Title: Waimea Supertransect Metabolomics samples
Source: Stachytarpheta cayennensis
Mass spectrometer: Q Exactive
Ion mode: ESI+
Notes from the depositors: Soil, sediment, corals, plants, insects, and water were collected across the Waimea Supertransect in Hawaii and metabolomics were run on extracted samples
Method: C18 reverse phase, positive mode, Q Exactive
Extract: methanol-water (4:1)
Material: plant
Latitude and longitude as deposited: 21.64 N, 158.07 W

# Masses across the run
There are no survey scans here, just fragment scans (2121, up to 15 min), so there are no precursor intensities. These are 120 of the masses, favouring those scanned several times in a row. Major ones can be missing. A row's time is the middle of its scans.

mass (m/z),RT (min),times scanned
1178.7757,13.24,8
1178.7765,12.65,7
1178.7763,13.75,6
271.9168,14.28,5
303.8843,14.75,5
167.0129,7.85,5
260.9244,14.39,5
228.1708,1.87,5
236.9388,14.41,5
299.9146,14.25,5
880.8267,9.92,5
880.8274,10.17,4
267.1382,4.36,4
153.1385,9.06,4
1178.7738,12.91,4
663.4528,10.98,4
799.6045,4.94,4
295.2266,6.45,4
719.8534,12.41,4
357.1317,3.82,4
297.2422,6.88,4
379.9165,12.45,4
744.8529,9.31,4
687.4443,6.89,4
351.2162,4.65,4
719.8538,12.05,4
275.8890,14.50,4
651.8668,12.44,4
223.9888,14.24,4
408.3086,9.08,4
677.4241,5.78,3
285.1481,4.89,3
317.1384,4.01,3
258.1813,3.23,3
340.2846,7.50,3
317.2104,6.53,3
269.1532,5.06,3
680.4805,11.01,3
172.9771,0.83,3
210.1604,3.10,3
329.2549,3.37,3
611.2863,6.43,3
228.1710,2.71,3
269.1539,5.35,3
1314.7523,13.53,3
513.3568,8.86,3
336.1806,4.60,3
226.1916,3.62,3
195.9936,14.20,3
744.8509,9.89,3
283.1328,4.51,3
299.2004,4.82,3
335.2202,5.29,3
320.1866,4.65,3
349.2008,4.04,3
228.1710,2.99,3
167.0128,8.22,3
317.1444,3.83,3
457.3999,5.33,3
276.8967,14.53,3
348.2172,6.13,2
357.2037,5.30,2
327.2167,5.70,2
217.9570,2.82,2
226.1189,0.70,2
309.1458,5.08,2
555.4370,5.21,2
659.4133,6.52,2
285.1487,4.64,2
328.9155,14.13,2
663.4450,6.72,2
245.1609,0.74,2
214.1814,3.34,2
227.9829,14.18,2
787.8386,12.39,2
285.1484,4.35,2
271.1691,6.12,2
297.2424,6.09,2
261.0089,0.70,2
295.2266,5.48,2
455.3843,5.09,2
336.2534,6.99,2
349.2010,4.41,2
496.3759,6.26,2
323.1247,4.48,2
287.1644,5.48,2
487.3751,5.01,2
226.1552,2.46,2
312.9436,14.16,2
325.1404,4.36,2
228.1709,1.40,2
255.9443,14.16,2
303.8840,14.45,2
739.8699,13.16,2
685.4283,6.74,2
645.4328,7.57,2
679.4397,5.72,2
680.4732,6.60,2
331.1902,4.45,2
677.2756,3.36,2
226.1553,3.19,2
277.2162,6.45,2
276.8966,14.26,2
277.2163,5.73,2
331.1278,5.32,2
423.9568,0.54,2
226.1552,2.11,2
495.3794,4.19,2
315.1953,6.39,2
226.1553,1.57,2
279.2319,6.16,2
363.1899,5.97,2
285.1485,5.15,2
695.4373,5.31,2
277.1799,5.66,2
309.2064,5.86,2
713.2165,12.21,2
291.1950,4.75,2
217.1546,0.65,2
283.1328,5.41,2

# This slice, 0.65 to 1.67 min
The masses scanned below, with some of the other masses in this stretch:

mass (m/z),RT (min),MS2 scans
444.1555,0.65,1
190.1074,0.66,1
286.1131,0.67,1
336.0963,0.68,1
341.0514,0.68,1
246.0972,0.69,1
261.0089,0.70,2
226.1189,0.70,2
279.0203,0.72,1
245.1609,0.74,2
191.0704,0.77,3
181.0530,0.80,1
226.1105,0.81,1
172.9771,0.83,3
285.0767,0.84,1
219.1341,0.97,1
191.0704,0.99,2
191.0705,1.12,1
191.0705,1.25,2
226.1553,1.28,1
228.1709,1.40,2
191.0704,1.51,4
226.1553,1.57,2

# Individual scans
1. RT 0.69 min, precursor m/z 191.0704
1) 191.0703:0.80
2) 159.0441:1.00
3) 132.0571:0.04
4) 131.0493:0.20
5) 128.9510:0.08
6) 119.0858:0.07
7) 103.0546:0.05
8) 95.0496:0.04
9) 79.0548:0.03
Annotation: Composition C11H11O3+; not identified further.
Annotated peaks:
  95.0496 = C6H7O+ (loss of C5H4O2)
  103.0546 = C8H7+ (loss of C3H4O3)
  119.0858 = C9H11+ (loss of C2O3)
  131.0493 = C9H7O+ (loss of C2H4O2)
  159.0441 = C10H7O2+ (loss of CH4O)
  191.0703 = precursor

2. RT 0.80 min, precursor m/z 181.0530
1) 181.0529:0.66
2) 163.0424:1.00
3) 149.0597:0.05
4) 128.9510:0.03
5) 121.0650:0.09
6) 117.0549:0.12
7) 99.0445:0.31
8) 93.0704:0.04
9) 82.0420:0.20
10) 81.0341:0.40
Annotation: Best ion formula, uncertain: C6H13O4S+. The call may need more than this one scan.
Annotated peaks:
  81.0341 = C5H5O+
  99.0445 = C5H7O2+
  117.0549 = C5H9O3+ (loss of CH4OS)
  163.0424 = C6H11O3S+ (loss of H2O)
  181.0529 = precursor

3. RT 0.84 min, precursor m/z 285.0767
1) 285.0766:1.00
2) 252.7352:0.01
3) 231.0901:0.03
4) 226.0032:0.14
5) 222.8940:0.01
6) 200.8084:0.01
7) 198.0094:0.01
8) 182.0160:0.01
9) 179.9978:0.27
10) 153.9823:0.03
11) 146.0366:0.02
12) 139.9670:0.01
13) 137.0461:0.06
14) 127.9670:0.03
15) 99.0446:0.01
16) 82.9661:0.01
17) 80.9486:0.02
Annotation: Losses from the precursor: C3H9N to 226.0032. By mass alone: 137.0461 C5H5N4O+, 99.0446 C5H7O2+.

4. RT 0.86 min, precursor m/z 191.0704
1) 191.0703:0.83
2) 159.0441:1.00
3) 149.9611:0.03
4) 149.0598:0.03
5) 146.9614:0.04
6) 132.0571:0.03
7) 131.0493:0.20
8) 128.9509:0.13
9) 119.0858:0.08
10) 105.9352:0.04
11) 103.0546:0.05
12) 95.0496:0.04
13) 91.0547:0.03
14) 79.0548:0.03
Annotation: Composition C11H11O3+; not identified further.
Annotated peaks:
  95.0496 = C6H7O+ (loss of C5H4O2)
  103.0546 = C8H7+ (loss of C3H4O3)
  119.0858 = C9H11+ (loss of C2O3)
  131.0493 = C9H7O+ (loss of C2H4O2)
  159.0441 = C10H7O2+ (loss of CH4O)
  191.0703 = precursor

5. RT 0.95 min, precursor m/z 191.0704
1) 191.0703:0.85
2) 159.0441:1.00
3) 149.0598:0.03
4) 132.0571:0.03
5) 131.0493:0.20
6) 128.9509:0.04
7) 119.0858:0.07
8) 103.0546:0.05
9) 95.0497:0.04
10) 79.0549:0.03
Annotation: Composition C11H11O3+; not identified further.
Annotated peaks:
  103.0546 = C8H7+ (loss of C3H4O3)
  119.0858 = C9H11+ (loss of C2O3)
  131.0493 = C9H7O+ (loss of C2H4O2)
  159.0441 = C10H7O2+ (loss of CH4O)
  191.0703 = precursor

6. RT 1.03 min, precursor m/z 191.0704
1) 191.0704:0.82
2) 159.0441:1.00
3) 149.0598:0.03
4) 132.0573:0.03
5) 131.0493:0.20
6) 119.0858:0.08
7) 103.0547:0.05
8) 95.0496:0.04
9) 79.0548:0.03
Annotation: Composition C11H11O3+; not identified further.
Annotated peaks:
  95.0496 = C6H7O+ (loss of C5H4O2)
  103.0547 = C8H7+ (loss of C3H4O3)
  119.0858 = C9H11+ (loss of C2O3)
  131.0493 = C9H7O+ (loss of C2H4O2)
  159.0441 = C10H7O2+ (loss of CH4O)
  191.0704 = precursor

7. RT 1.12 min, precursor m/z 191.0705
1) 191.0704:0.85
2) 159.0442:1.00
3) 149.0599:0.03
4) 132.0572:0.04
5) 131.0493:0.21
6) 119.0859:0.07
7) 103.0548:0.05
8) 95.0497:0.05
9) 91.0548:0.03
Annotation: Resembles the [M+H-H2O]+ spectrum of Sinapyl alcohol (COc1cc(C=CCO)cc(OC)c1O, m/z 193.0859); the precursor differs by -H2. That gives C11H11O3+. The scaffold is a hypothesis.
Annotated peaks:
  91.0548 = C7H7+ (loss of C4H4O3)
  95.0497 = C6H7O+ (loss of C5H4O2)
  103.0548 = C8H7+ (loss of C3H4O3)
  119.0859 = C9H11+ (loss of C2O3)
  131.0493 = C9H7O+ (loss of C2H4O2)
  149.0599 = C9H9O2+ (loss of C2H2O)
  159.0442 = C10H7O2+ (loss of CH4O)
  191.0704 = precursor

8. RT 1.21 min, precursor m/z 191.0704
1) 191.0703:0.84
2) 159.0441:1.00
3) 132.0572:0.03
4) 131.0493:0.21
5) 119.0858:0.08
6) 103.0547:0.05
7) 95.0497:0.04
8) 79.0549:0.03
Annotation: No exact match. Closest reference: Sinapyl alcohol, COc1cc(C=CCO)cc(OC)c1O ([M+H-H2O]+ 193.0859), shifted by -2.0157 (-H2). Ion formula C11H11O3+. The formula is firmer than the structure.
Annotated peaks:
  79.0549 = C6H7+ (loss of C5H4O3)
  95.0497 = C6H7O+ (loss of C5H4O2)
  103.0547 = C8H7+ (loss of C3H4O3)
  119.0858 = C9H11+ (loss of C2O3)
  131.0493 = C9H7O+ (loss of C2H4O2)
  159.0441 = C10H7O2+ (loss of CH4O)
  191.0703 = precursor

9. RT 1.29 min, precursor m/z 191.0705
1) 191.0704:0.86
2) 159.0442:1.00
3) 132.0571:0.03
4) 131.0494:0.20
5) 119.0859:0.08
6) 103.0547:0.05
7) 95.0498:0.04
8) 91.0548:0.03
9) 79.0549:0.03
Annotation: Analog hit: Sinapyl alcohol | COc1cc(C=CCO)cc(OC)c1O | [M+H-H2O]+ | delta -2.0157 | -H2. That gives C11H11O3+. The formula is firmer than the structure.
Annotated peaks:
  79.0549 = C6H7+ (loss of C5H4O3)
  91.0548 = C7H7+ (loss of C4H4O3)
  95.0498 = C6H7O+ (loss of C5H4O2)
  103.0547 = C8H7+ (loss of C3H4O3)
  119.0859 = C9H11+ (loss of C2O3)
  131.0494 = C9H7O+ (loss of C2H4O2)
  159.0442 = C10H7O2+ (loss of CH4O)
  191.0704 = precursor

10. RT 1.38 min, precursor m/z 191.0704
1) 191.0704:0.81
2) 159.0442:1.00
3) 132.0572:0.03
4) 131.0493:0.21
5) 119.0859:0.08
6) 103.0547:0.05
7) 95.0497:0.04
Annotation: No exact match. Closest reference: Sinapyl alcohol, COc1cc(C=CCO)cc(OC)c1O ([M+H-H2O]+ 193.0859), shifted by -2.0157 (-H2). Ion formula C11H11O3+. The link is tentative.
Annotated peaks:
  95.0497 = C6H7O+ (loss of C5H4O2)
  103.0547 = C8H7+ (loss of C3H4O3)
  119.0859 = C9H11+ (loss of C2O3)
  131.0493 = C9H7O+ (loss of C2H4O2)
  159.0442 = C10H7O2+ (loss of CH4O)
  191.0704 = precursor

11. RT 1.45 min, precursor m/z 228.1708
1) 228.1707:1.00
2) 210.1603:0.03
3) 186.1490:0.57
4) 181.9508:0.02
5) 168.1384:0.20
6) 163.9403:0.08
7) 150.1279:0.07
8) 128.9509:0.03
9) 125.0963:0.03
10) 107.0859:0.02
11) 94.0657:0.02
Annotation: Best ion formula, uncertain: C11H22N3O2+.
Annotated peaks:
  125.0963 = C8H13O+ (loss of C3H9N3O)
  150.1279 = C10H16N+ (loss of CH6N2O2)
  168.1384 = C10H18NO+ (loss of CH4N2O)
  186.1490 = C10H20NO2+ (loss of CH2N2)
  210.1603 = C11H20N3O+ (loss of H2O)
  228.1707 = precursor

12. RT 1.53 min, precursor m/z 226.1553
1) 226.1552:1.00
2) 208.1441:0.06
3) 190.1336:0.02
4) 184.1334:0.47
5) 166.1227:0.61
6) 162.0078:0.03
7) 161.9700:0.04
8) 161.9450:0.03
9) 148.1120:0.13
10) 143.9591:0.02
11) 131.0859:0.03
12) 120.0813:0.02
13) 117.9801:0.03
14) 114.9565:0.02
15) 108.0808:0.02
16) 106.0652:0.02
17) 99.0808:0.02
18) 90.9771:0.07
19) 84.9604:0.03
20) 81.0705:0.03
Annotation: C11H20N3O2+; most likely C11H19N3O2 as [M+H]+. No structure assigned.
Annotated peaks:
  81.0705 = C6H9+ (loss of C5H11N3O2)
  131.0859 = C10H11+
  148.1120 = C10H14N+ (loss of CH6N2O2)
  166.1227 = C10H16NO+ (loss of CH4N2O)
  184.1334 = C10H18NO2+ (loss of CH2N2)
  190.1336 = C11H16N3+ (loss of 2 H2O)
  208.1441 = C11H18N3O+ (loss of H2O)
  226.1552 = precursor

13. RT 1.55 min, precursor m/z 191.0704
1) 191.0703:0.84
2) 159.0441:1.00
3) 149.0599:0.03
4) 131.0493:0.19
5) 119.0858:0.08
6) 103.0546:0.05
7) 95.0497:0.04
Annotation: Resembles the [M+H-H2O]+ spectrum of Sinapyl alcohol (COc1cc(C=CCO)cc(OC)c1O, m/z 193.0859); the precursor differs by -H2. That gives C11H11O3+. The link is tentative.
Annotated peaks:
  95.0497 = C6H7O+ (loss of C5H4O2)
  103.0546 = C8H7+ (loss of C3H4O3)
  119.0858 = C9H11+ (loss of C2O3)
  131.0493 = C9H7O+ (loss of C2H4O2)
  149.0599 = C9H9O2+ (loss of C2H2O)
  159.0441 = C10H7O2+ (loss of CH4O)
  191.0703 = precursor

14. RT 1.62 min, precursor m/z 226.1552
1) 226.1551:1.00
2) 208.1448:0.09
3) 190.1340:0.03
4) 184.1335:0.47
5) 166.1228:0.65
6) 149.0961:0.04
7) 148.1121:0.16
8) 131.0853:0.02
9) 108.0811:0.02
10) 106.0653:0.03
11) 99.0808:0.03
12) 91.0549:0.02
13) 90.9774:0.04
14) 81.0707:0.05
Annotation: Composition C11H20N3O2+; not identified further.
Annotated peaks:
  81.0707 = C6H9+ (loss of C5H11N3O2)
  106.0653 = C7H8N+ (loss of C4H12N2O2)
  148.1121 = C10H14N+ (loss of CH6N2O2)
  149.0961 = C10H13O+ (loss of CH7N3O)
  166.1228 = C10H16NO+ (loss of CH4N2O)
  184.1335 = C10H18NO2+ (loss of CH2N2)
  190.1340 = C11H16N3+ (loss of 2 H2O)
  208.1448 = C11H18N3O+ (loss of H2O)
  226.1551 = precursor

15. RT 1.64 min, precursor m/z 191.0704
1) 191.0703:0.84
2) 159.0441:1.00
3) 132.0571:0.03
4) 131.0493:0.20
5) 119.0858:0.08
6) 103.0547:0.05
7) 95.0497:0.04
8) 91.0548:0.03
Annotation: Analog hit: Sinapyl alcohol | COc1cc(C=CCO)cc(OC)c1O | [M+H-H2O]+ | delta -2.0157 | -H2. That gives C11H11O3+. Treat the relationship as a lead only.
Annotated peaks:
  91.0548 = C7H7+ (loss of C4H4O3)
  95.0497 = C6H7O+ (loss of C5H4O2)
  103.0547 = C8H7+ (loss of C3H4O3)
  119.0858 = C9H11+ (loss of C2O3)
  131.0493 = C9H7O+ (loss of C2H4O2)
  159.0441 = C10H7O2+ (loss of CH4O)
  191.0703 = precursor

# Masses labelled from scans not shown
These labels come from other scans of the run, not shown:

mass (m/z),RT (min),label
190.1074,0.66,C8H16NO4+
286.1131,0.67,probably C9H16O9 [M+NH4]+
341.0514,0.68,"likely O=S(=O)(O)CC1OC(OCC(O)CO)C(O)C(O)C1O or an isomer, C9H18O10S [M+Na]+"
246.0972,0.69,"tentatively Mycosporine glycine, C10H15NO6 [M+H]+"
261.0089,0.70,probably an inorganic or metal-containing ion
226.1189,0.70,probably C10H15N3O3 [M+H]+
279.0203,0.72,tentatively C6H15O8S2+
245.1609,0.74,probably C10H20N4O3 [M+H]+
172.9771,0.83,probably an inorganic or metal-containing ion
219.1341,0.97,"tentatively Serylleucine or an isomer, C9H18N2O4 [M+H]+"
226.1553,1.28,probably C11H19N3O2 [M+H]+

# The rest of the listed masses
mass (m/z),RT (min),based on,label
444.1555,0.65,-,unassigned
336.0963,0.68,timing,probably [M+NH4]+ of the molecule that gives 341.0514 (likely O=S(=O)(O)CC1OC(OCC(O)CO)C(O)C(O)C1O or an isomer)
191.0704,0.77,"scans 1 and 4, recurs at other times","C11H11O3+ (perhaps background, or a peak's tail)"
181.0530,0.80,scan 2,tentatively C6H13O4S+
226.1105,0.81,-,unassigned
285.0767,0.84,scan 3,unassigned
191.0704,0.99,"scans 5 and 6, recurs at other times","C11H11O3+ (perhaps background, or a peak's tail)"
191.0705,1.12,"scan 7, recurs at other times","C11H11O3+ (perhaps background, or a peak's tail)"
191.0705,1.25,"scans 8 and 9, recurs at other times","C11H11O3+ (perhaps background, or a peak's tail)"
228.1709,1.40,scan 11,tentatively C11H22N3O2+
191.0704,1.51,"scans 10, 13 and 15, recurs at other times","C11H11O3+ (perhaps background, or a peak's tail)"
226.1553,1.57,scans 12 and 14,probably C11H19N3O2 [M+H]+

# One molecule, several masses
- At 0.68 min, 2 masses probably come from one molecule, likely O=S(=O)(O)CC1OC(OCC(O)CO)C(O)C(O)C1O or an isomer (C9H18O10S): 341.0514 [M+Na]+ and 336.0963 [M+NH4]+.